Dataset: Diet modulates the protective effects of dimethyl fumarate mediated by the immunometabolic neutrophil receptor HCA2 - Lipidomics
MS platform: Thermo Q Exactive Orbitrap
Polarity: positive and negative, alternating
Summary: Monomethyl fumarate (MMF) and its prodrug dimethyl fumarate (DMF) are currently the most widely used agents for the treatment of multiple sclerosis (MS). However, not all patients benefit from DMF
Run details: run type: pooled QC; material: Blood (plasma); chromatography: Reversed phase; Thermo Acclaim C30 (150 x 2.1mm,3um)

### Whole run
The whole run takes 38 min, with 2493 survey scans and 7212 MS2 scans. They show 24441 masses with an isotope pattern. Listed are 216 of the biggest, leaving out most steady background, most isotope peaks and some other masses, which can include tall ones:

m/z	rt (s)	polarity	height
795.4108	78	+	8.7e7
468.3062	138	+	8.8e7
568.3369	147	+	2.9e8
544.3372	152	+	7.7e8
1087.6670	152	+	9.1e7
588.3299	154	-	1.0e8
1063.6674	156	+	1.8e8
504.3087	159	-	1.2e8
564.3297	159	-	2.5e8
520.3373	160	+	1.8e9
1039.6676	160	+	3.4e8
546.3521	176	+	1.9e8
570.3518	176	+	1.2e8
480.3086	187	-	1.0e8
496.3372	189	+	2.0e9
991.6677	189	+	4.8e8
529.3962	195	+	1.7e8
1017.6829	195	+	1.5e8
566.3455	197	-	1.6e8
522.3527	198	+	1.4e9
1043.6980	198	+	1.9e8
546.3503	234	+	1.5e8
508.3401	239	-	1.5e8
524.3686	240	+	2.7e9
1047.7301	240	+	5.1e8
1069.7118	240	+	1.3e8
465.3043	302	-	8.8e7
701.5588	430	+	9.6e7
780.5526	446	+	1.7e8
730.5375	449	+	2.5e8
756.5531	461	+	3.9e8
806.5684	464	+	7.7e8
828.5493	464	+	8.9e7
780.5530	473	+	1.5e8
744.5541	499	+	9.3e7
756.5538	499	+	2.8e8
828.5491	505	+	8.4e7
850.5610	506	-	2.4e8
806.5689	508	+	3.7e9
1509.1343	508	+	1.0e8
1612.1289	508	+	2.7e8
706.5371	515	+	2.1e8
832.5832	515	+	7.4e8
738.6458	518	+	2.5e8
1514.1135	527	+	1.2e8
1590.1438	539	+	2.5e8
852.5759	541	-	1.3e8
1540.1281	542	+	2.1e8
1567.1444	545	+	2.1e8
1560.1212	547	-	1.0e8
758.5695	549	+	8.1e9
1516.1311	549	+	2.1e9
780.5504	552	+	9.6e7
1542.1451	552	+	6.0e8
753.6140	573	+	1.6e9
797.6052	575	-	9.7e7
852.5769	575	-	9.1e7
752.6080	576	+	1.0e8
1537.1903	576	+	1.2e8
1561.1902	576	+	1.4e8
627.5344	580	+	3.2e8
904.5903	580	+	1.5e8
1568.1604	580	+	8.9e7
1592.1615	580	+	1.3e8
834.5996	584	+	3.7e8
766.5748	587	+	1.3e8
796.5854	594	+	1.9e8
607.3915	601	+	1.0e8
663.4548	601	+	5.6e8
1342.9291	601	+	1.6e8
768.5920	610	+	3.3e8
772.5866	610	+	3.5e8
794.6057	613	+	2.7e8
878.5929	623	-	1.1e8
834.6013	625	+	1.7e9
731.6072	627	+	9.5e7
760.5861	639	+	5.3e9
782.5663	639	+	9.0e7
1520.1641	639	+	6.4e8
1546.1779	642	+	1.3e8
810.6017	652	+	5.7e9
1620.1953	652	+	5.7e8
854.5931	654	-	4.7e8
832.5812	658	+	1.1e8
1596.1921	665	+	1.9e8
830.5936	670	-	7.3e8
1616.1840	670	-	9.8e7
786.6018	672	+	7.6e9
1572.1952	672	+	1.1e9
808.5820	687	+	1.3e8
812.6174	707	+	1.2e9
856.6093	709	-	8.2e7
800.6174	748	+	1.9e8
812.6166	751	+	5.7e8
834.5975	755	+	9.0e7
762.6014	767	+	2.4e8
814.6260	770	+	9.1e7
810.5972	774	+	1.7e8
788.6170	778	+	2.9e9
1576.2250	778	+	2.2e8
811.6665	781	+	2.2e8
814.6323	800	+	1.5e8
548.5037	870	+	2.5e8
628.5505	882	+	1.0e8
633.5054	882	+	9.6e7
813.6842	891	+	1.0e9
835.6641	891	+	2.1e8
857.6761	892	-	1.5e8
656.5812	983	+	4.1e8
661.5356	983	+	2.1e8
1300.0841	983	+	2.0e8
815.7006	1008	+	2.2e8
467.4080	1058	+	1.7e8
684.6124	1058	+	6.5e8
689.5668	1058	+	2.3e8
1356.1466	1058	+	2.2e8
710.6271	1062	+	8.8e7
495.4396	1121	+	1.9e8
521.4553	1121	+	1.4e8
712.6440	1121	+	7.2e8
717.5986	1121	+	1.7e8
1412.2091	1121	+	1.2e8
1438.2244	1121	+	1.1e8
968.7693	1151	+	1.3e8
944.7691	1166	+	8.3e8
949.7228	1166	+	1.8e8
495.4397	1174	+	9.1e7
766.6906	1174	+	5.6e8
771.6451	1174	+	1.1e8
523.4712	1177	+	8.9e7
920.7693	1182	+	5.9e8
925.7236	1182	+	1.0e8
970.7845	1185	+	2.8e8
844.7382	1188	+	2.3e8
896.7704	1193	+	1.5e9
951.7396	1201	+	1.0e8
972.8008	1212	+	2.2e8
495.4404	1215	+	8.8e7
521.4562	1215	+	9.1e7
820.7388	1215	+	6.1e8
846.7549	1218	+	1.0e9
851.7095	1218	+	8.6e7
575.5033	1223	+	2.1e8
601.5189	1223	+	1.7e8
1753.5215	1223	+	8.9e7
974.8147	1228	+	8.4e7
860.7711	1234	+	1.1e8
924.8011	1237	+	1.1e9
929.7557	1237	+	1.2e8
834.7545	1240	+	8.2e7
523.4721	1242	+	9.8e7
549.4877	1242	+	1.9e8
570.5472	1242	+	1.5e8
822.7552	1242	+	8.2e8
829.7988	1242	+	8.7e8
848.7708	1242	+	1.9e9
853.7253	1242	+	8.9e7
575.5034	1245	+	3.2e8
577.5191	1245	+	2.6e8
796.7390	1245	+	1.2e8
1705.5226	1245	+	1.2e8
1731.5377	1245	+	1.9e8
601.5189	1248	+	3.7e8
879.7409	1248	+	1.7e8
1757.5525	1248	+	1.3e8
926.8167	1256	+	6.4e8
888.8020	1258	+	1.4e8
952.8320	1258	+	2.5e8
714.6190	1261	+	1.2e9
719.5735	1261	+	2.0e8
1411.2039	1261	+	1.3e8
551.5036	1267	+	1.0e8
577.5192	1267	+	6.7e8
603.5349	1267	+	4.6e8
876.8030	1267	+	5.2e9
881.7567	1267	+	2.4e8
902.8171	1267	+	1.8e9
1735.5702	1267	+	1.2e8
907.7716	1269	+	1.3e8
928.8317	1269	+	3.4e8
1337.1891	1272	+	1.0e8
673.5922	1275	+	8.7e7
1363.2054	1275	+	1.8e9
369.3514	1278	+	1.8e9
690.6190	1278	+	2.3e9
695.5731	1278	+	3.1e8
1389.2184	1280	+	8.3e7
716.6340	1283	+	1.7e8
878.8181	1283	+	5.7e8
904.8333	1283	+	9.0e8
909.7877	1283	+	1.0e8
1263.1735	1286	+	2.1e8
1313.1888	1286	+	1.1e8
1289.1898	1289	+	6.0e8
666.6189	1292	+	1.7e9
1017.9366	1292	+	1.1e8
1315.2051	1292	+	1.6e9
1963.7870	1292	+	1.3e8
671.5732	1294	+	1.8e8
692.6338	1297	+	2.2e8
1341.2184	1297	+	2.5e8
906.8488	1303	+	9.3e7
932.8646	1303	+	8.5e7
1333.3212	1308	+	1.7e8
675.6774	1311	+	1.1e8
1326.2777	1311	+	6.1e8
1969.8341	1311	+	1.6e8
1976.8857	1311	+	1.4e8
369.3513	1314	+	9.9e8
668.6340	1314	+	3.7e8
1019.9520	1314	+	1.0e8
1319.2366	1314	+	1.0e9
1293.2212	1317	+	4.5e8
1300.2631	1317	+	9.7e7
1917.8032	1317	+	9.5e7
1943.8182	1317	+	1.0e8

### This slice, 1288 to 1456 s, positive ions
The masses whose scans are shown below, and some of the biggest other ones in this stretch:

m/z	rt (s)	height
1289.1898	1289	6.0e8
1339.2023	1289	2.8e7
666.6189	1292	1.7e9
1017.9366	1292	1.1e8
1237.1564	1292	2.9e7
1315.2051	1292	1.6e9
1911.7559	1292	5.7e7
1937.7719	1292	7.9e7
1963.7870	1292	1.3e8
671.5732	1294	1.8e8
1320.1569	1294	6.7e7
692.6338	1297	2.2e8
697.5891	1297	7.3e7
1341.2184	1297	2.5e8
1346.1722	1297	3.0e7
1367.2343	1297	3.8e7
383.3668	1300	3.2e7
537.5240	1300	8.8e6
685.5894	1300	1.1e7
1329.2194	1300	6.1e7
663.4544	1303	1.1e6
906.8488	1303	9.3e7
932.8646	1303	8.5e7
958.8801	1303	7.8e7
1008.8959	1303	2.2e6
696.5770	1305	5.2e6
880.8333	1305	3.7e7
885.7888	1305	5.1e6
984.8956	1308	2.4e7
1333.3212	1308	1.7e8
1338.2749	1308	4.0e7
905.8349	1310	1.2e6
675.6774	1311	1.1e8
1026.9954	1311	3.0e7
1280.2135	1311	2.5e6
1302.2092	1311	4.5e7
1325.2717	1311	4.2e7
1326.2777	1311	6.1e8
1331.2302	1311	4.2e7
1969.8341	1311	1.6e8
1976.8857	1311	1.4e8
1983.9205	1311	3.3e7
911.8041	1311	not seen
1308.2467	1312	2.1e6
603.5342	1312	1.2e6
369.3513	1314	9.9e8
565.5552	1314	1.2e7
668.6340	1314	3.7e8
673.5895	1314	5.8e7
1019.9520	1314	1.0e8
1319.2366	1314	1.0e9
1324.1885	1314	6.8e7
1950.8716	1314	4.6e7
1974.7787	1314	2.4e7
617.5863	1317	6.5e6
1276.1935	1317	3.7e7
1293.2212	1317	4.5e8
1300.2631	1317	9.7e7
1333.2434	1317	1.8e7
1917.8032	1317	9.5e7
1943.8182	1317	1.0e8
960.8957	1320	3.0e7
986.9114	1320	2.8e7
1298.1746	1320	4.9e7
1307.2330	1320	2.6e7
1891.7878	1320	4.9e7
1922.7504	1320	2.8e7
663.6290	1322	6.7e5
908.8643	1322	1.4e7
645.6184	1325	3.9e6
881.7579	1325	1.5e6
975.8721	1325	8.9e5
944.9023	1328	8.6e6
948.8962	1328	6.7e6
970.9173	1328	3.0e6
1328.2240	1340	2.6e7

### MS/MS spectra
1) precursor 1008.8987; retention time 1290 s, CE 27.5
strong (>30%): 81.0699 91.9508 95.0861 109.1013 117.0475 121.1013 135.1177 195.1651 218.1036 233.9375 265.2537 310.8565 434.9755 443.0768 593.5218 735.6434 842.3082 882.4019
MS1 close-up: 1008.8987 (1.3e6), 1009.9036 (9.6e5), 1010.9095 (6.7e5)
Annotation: Tentative composition C65H118NO6+.

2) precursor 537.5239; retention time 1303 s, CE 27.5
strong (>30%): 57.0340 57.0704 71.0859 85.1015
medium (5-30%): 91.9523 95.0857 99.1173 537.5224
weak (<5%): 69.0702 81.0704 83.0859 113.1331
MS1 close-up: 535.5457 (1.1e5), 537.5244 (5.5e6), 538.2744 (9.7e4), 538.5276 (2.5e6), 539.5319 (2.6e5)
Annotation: Tentative composition C35H69O3+.
Fragment ions: 57.0340 C3H5O+; 57.0704 C4H9+; 71.0859 C5H11+; 83.0859 C6H11+; 85.1015 C6H13+; 95.0857 C7H11+; 99.1173 C7H15+; 537.5224 C35H69O3+ precursor

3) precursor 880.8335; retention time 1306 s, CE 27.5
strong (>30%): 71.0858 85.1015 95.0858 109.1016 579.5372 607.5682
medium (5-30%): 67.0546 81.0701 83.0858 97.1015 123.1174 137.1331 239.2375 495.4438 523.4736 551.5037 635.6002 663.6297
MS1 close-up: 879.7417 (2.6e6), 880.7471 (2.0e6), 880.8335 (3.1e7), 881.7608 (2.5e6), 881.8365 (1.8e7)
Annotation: triacylglycerol; TG 52:0; C55H106O6; [M+NH4]+. Sum composition; the individual chains are not resolved.
Fragment ions: 67.0546 C5H7+; 71.0858 C5H11+; 81.0701 C6H9+; 83.0858 C6H11+; 85.1015 C6H13+; 95.0858 C7H11+; 97.1015 C7H13+; 109.1016 C8H13+; 123.1174 C9H15+; 137.1331 C10H17+; 239.2375 C16H31O+; 495.4438 C31H59O4+; 523.4736 C33H63O4+; 551.5037 C35H67O4+; 579.5372 C37H71O4+; 607.5682 C39H75O4+; 635.6002 C41H79O4+; 663.6297 C43H83O4+

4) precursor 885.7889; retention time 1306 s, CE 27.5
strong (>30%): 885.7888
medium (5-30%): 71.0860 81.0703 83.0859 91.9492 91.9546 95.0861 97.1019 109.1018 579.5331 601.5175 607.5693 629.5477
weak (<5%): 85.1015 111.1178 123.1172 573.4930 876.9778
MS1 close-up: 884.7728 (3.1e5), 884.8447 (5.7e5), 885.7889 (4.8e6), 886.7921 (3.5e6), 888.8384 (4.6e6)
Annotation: Elutes with scan 3, and the two masses fit one molecule, C55H106O6, as [M+NH4]+ there and [M+Na]+ here. That would make the ion C55H106NaO6+.
Fragment ions: 71.0860 C5H11+; 81.0703 C6H9+; 83.0859 C6H11+; 85.1015 C6H13+; 95.0861 C7H11+; 97.1019 C7H13+; 109.1018 C8H13+; 111.1178 C8H15+; 123.1172 C9H15+; 601.5175 C37H70NaO4+; 629.5477 C39H74NaO4+; 885.7888 C55H106NaO6+ precursor

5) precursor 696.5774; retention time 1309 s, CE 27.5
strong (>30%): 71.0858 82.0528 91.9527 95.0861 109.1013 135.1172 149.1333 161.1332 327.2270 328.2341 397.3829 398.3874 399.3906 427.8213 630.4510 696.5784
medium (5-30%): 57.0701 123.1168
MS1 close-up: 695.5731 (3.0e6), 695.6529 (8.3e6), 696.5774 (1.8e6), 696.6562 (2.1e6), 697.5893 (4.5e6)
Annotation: Tentative composition C47H76NaO2+. The selected precursor is its M+1 isotope peak. The spectrum may be mixed.

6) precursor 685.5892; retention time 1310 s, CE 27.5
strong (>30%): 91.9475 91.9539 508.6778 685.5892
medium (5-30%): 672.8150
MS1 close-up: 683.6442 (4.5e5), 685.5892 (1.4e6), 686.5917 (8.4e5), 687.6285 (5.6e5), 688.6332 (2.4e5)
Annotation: Likely inorganic or metal-containing ion.

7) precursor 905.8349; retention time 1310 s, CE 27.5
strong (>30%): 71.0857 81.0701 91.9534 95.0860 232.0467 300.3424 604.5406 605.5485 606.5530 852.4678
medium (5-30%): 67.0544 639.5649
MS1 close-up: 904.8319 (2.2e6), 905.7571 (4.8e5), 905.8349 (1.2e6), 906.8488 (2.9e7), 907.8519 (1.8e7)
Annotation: Composition C57H110NO6+; not identified further. The selected precursor is its M+1 isotope peak.

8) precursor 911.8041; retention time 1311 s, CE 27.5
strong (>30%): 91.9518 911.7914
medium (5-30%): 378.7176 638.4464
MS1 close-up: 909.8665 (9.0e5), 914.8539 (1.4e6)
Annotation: Composition C57H108NaO6+; not identified further. Another ion of the same compound would help confirm this. Much of the strong signal is not assigned to this ion.

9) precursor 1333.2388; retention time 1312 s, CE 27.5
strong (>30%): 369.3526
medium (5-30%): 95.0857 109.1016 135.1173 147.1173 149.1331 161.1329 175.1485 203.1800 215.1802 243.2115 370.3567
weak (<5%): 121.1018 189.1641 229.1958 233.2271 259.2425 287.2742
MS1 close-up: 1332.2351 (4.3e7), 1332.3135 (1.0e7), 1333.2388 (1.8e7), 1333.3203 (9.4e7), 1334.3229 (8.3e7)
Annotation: By mass alone: 161.1329 C12H17+, 149.1331 C11H17+, 147.1173 C11H15+, 135.1173 C10H15+, 109.1016 C8H13+, 95.0857 C7H11+. The spectrum may be mixed.

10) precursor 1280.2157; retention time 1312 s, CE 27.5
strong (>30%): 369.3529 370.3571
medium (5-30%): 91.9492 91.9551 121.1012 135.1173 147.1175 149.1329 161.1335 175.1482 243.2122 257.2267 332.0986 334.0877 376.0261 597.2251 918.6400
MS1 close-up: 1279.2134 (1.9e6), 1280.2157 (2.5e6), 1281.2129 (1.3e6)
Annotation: By mass alone: 161.1335 C12H17+, 149.1329 C11H17+, 147.1175 C11H15+, 135.1173 C10H15+, 121.1012 C9H13+.

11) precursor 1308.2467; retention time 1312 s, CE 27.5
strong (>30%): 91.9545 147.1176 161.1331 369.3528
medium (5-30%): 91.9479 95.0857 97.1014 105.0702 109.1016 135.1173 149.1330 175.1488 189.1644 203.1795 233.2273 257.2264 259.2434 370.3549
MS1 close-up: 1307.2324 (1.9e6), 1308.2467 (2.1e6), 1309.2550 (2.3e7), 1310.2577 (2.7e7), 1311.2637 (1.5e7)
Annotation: By mass alone: 161.1331 C12H17+, 149.1330 C11H17+, 147.1176 C11H15+, 135.1173 C10H15+, 109.1016 C8H13+, 105.0702 C8H9+, 97.1014 C7H13+, 95.0857 C7H11+.

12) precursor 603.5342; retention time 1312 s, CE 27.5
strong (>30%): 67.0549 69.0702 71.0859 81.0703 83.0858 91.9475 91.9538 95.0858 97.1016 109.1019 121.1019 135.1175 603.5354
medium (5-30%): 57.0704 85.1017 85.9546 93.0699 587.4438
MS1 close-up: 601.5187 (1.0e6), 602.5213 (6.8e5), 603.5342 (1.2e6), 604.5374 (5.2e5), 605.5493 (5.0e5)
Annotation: Ion C39H71O4+, likely [M+H-H2O]+ of C39H72O5; structure open.
Fragment ions: 57.0704 C4H9+; 67.0549 C5H7+; 69.0702 C5H9+; 71.0859 C5H11+; 81.0703 C6H9+; 83.0858 C6H11+; 85.1017 C6H13+; 93.0699 C7H9+; 95.0858 C7H11+; 97.1016 C7H13+; 109.1019 C8H13+; 121.1019 C9H13+; 135.1175 C10H15+; 603.5354 C39H71O4+ precursor

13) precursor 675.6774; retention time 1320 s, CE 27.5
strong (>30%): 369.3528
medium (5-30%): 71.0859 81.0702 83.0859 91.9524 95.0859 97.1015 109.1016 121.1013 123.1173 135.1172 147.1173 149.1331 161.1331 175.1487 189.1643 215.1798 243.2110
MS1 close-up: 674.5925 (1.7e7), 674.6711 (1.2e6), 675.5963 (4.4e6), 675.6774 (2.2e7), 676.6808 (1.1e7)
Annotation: By mass alone: 161.1331 C12H17+, 149.1331 C11H17+, 147.1173 C11H15+, 135.1172 C10H15+, 123.1173 C9H15+, 121.1013 C9H13+, 109.1016 C8H13+, 97.1015 C7H13+, 95.0859 C7H11+, 83.0859 C6H11+, 81.0702 C6H9+, 71.0859 C5H11+. Ranked ion formulas (unconfirmed): C44H87N2O2+, score 0.49; C49H87+, score 0.47.

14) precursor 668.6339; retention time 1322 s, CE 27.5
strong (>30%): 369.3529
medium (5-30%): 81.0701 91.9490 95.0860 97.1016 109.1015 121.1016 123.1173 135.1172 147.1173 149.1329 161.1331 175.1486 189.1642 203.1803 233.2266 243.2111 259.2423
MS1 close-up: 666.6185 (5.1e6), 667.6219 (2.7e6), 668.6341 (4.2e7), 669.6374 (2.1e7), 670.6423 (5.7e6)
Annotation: Level 3: CE 18:1 | C45H78O2 | [M+NH4]+. The chain is known only by its carbons and double bonds.
Fragment ions: 81.0701 C6H9+; 95.0860 C7H11+; 97.1016 C7H13+; 109.1015 C8H13+; 121.1016 C9H13+; 123.1173 C9H15+; 135.1172 C10H15+; 147.1173 C11H15+; 149.1329 C11H17+; 161.1331 C12H17+; 175.1486 C13H19+; 189.1642 C14H21+; 203.1803 C15H23+; 233.2266 C17H29+; 243.2111 C18H27+; 259.2423 C19H31+; 369.3529 C27H45+

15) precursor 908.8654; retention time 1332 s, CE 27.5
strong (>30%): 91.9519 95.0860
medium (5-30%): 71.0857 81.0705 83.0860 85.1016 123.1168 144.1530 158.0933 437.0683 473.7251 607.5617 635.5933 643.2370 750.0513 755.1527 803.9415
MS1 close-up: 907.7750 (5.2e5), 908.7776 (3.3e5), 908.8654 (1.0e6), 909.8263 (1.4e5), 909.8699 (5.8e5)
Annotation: Tentative composition C57H114NO6+.

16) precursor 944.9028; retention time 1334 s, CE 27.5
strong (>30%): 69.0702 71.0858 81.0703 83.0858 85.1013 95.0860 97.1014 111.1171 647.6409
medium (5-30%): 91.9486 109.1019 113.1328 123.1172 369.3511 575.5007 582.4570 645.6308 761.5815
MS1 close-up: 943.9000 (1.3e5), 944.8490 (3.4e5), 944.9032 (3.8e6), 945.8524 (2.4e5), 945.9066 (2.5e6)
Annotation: Tentative composition C61H118NO5+.
Fragment ions: 69.0702 C5H9+; 71.0858 C5H11+; 81.0703 C6H9+; 83.0858 C6H11+; 85.1013 C6H13+; 95.0860 C7H11+; 97.1014 C7H13+; 109.1019 C8H13+; 111.1171 C8H15+; 113.1328 C8H17+; 123.1172 C9H15+; 369.3511 C27H45+

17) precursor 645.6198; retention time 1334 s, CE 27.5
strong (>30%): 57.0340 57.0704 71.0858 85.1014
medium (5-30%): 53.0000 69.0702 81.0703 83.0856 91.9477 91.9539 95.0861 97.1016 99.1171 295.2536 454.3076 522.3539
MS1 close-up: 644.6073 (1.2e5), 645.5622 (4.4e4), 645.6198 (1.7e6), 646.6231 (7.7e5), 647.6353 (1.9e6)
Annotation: Ranked ion formulas (unconfirmed): C43H81O3+, score 0.73. If C43H81O3+: fragment formulas: 99.1171 C7H15+, 97.1016 C7H13+, 95.0861 C7H11+, 85.1014 C6H13+, 83.0856 C6H11+, 81.0703 C6H9+, 71.0858 C5H11+, 69.0702 C5H9+, 57.0704 C4H9+, 57.0340 C3H5O+.

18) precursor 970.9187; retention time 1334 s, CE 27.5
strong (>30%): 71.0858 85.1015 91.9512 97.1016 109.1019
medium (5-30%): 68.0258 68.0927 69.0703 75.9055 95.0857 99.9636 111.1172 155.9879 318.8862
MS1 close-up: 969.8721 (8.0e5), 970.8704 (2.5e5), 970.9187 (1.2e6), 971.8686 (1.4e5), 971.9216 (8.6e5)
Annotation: Tentative composition C63H120NO5+.
Fragment ions: 69.0703 C5H9+; 71.0858 C5H11+; 85.1015 C6H13+; 95.0857 C7H11+; 97.1016 C7H13+; 109.1019 C8H13+; 111.1172 C8H15+

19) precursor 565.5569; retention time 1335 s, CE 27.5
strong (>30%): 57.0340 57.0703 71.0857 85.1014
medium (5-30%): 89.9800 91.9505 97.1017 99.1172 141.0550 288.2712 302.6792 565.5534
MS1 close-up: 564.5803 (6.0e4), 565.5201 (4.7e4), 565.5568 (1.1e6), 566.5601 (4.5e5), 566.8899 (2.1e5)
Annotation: Ranked ion formulas (unconfirmed): C37H73O3+, score 0.78. If right, neutral C37H72O3, [M+H]+. If C37H73O3+: fragments: 99.1172 C7H15+, 97.1017 C7H13+, 85.1014 C6H13+, 71.0857 C5H11+, 57.0703 C4H9+, 57.0340 C3H5O+.

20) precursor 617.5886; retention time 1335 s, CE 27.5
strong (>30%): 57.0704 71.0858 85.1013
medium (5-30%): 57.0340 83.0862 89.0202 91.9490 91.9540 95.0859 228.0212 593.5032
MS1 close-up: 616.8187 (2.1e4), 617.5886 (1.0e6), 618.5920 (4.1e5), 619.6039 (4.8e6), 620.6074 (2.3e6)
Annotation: Ranked ion formulas (unconfirmed): C41H77O3+, score 0.61. If right, neutral C41H76O3, [M+H]+. If C41H77O3+: peaks explained: 95.0859 C7H11+, 85.1013 C6H13+, 83.0862 C6H11+, 71.0858 C5H11+, 57.0704 C4H9+, 57.0340 C3H5O+.

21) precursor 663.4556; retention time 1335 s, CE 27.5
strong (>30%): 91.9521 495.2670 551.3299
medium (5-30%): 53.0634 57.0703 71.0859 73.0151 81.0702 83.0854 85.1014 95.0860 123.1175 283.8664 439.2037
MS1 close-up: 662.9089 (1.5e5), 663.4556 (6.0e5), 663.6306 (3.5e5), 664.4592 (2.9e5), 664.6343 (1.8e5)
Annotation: Likely Tris(2,4-di-tert-butylphenyl)phosphate, CC(C)(C)c1ccc(OP(=O)(Oc2ccc(C(C)(C)C)cc2C(C)(C)C)Oc2ccc(C(C)(C)C)cc2C(C)(C)C)c(C(C)(C)C)c1 or a close isomer (C42H63O4P, [M+H]+).
Fragment ions: 57.0703 C4H9+; 71.0859 C5H11+; 81.0702 C6H9+; 83.0854 C6H11+; 85.1014 C6H13+; 95.0860 C7H11+; 123.1175 C9H15+; 439.2037 C26H32O4P+; 495.2670 C30H40O4P+; 551.3299 C34H48O4P+
Ranked candidates for C42H63O4P [M+H]+: Tris(2,4-di-tert-butylphenyl)phosphate, CC(C)(C)c1ccc(OP(=O)(Oc2ccc(C(C)(C)C)cc2C(C)(C)C)Oc2ccc(C(C)(C)C)cc2C(C)(C)C)c(C(C)(C)C)c1, p=36%; tris(3,5-ditert-butylphenyl) phosphate, CC(C)(C)c1cc(OP(=O)(Oc2cc(C(C)(C)C)cc(C(C)(C)C)c2)Oc2cc(C(C)(C)C)cc(C(C)(C)C)c2)cc(C(C)(C)C)c1, p=4%; other, p=60%

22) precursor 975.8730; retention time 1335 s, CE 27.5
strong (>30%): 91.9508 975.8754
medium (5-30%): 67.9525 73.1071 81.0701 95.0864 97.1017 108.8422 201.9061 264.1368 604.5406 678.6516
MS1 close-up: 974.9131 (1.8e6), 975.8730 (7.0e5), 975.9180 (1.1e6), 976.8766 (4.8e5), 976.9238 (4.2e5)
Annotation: Tentative composition C63H116NaO5+. Another ion of the same compound would help confirm this. The spectrum may be mixed.

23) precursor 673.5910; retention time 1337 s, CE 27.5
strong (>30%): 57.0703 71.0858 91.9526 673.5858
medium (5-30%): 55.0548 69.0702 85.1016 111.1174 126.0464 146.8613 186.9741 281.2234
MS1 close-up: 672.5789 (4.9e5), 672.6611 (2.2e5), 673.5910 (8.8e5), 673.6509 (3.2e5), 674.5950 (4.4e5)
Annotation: This mass peaks at the same time as that of scan 14, and the two masses fit one molecule, C45H78O2, as [M+NH4]+ there and [M+Na]+ here. Without that clue: Tentative composition C47H77O2+. Another ion of the same compound would help confirm this.
Fragment ions: 55.0548 C4H7+; 57.0703 C4H9+; 69.0702 C5H9+; 71.0858 C5H11+; 85.1016 C6H13+; 111.1174 C8H15+; 126.0464 C10H6+•

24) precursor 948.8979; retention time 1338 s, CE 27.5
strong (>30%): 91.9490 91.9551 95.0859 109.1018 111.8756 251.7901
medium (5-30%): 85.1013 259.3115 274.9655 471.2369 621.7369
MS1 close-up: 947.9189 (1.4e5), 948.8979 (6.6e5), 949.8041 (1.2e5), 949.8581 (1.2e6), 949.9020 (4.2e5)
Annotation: Tentative composition C60H118NO6+. A better scan would help confirm this. Much of the strong signal is not assigned to this ion.

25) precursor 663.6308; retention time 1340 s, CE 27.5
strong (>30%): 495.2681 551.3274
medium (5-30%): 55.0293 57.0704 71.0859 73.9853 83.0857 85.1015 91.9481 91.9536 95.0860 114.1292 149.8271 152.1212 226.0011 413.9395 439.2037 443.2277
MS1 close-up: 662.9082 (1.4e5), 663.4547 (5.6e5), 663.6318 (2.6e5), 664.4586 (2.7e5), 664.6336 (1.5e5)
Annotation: By mass alone: 114.1292 C7H16N+, 95.0860 C7H11+, 85.1015 C6H13+, 83.0857 C6H11+, 71.0859 C5H11+, 57.0704 C4H9+, 55.0293 C2H3N2+. The spectrum may be mixed.

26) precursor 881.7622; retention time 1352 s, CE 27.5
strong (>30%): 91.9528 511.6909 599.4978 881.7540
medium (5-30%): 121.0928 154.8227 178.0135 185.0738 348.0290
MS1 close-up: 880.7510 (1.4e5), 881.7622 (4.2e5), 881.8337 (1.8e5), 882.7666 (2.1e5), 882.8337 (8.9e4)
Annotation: Tentative composition C55H102NaO6+. Another ion of the same compound would help confirm this. Much of the strong signal is not assigned to this ion.

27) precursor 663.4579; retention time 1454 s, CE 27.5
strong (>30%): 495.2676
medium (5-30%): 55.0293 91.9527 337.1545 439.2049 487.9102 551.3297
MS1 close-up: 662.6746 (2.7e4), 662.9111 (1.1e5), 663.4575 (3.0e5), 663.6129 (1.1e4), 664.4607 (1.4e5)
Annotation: Likely Tris(2,4-di-tert-butylphenyl)phosphate, CC(C)(C)c1ccc(OP(=O)(Oc2ccc(C(C)(C)C)cc2C(C)(C)C)Oc2ccc(C(C)(C)C)cc2C(C)(C)C)c(C(C)(C)C)c1 or a close isomer (C42H63O4P, [M+H]+).
Fragment ions: 439.2049 C26H32O4P+; 495.2676 C30H40O4P+; 551.3297 C34H48O4P+
Ranked candidates for C42H63O4P [M+H]+: Tris(2,4-di-tert-butylphenyl)phosphate, CC(C)(C)c1ccc(OP(=O)(Oc2ccc(C(C)(C)C)cc2C(C)(C)C)Oc2ccc(C(C)(C)C)cc2C(C)(C)C)c(C(C)(C)C)c1, p=38%; tris(3,5-ditert-butylphenyl) phosphate, CC(C)(C)c1cc(OP(=O)(Oc2cc(C(C)(C)C)cc(C(C)(C)C)c2)Oc2cc(C(C)(C)C)cc(C(C)(C)C)c2)cc(C(C)(C)C)c1, p=4%; other, p=58%

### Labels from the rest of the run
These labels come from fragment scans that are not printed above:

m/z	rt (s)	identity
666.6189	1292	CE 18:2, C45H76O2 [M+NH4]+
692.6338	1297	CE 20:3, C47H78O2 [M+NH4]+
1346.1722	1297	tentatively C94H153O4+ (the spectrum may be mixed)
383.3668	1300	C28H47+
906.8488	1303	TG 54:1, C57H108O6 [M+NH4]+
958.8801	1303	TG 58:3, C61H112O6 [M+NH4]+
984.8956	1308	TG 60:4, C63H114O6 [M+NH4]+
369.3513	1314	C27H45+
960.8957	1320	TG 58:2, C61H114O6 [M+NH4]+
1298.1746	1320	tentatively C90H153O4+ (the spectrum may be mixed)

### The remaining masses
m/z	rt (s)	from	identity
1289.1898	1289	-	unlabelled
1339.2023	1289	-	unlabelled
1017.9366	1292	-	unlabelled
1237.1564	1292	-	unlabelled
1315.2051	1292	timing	probably [2M+NH4]+ of the molecule that gives 666.6189 (CE 18:2)
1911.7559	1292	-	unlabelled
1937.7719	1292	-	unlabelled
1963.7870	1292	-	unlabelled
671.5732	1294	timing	probably [M+Na]+ of the molecule that gives 666.6189 (CE 18:2)
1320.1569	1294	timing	probably [2M+Na]+ of the molecule that gives 666.6189 (CE 18:2)
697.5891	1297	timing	probably [M+Na]+ of the molecule that gives 692.6338 (CE 20:3)
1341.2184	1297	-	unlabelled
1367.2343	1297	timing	probably [2M+NH4]+ of the molecule that gives 692.6338 (CE 20:3)
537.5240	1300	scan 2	tentatively C35H69O3+
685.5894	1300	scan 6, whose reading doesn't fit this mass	unlabelled
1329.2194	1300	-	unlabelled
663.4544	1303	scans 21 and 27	likely Tris(2,4-di-tert-butylphenyl)phosphate or an isomer, C42H63O4P [M+H]+, usually a lab contaminant
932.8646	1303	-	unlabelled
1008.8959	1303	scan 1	tentatively C65H118NO6+
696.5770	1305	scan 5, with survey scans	probably an isotope peak of 695.5735
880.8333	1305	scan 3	TG 52:0, C55H106O6 [M+NH4]+
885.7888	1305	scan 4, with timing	probably [M+Na]+ of the molecule that gives 880.8333 (TG 52:0)
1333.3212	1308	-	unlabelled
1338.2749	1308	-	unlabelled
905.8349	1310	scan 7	perhaps an isotope peak of C57H110NO6+
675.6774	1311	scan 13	unlabelled
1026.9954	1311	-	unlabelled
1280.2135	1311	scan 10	unlabelled
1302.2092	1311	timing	probably [2M+H]+ of the molecule that gives 668.6340 (CE 18:1)
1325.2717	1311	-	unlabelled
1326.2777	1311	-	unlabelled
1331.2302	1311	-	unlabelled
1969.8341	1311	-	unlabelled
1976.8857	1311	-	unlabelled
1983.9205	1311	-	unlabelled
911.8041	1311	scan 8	probably C57H108NaO6+ (the spectrum may be mixed) (not in the survey scan, so doubtful)
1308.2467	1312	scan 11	unlabelled
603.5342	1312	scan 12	probably C39H72O5 [M+H-H2O]+
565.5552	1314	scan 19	unlabelled
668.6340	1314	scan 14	CE 18:1, C45H78O2 [M+NH4]+
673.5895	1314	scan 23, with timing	tentatively C47H77O2+, though it may just be [M+Na]+ of the molecule that gives 668.6340 (CE 18:1)
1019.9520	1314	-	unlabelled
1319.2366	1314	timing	probably [2M+NH4]+ of the molecule that gives 668.6340 (CE 18:1)
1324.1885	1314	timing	probably [2M+Na]+ of the molecule that gives 668.6340 (CE 18:1)
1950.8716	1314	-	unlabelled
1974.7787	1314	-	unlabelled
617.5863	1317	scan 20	unlabelled
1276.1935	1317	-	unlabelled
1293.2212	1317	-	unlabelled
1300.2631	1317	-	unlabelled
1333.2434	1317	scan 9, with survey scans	probably an isotope peak of 1331.2302
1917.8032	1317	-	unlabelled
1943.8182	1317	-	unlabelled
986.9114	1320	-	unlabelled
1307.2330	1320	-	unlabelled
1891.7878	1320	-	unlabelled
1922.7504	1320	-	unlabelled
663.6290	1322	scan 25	unlabelled
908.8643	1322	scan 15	tentatively C57H114NO6+
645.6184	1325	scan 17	unlabelled
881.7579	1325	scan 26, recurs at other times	tentatively C55H102NaO6+ (the spectrum may be mixed) (perhaps background, or a peak's tail)
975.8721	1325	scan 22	tentatively C63H116NaO5+ (the spectrum may be mixed)
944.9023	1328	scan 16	tentatively C61H118NO5+
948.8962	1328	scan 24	tentatively C60H118NO6+ (the spectrum may be mixed)
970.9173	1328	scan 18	tentatively C63H120NO5+
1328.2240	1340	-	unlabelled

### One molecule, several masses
- At 1292 s, 4 masses probably come from one molecule, CE 18:2 (C45H76O2): 666.6189 [M+NH4]+, 671.5732 [M+Na]+, 1320.1569 [2M+Na]+ and 1315.2051 [2M+NH4]+.
- At 1297 s, 3 masses probably come from one molecule, CE 20:3 (C47H78O2): 692.6338 [M+NH4]+, 697.5891 [M+Na]+ and 1367.2343 [2M+NH4]+.
- At 1305 s, 2 masses probably come from one molecule, TG 52:0 (C55H106O6): 880.8333 [M+NH4]+ and 885.7888 [M+Na]+.
- At 1314 s, 4 masses probably come from one molecule, CE 18:1 (C45H78O2): 668.6340 [M+NH4]+, 1302.2092 [2M+H]+, 1324.1885 [2M+Na]+ and 1319.2366 [2M+NH4]+.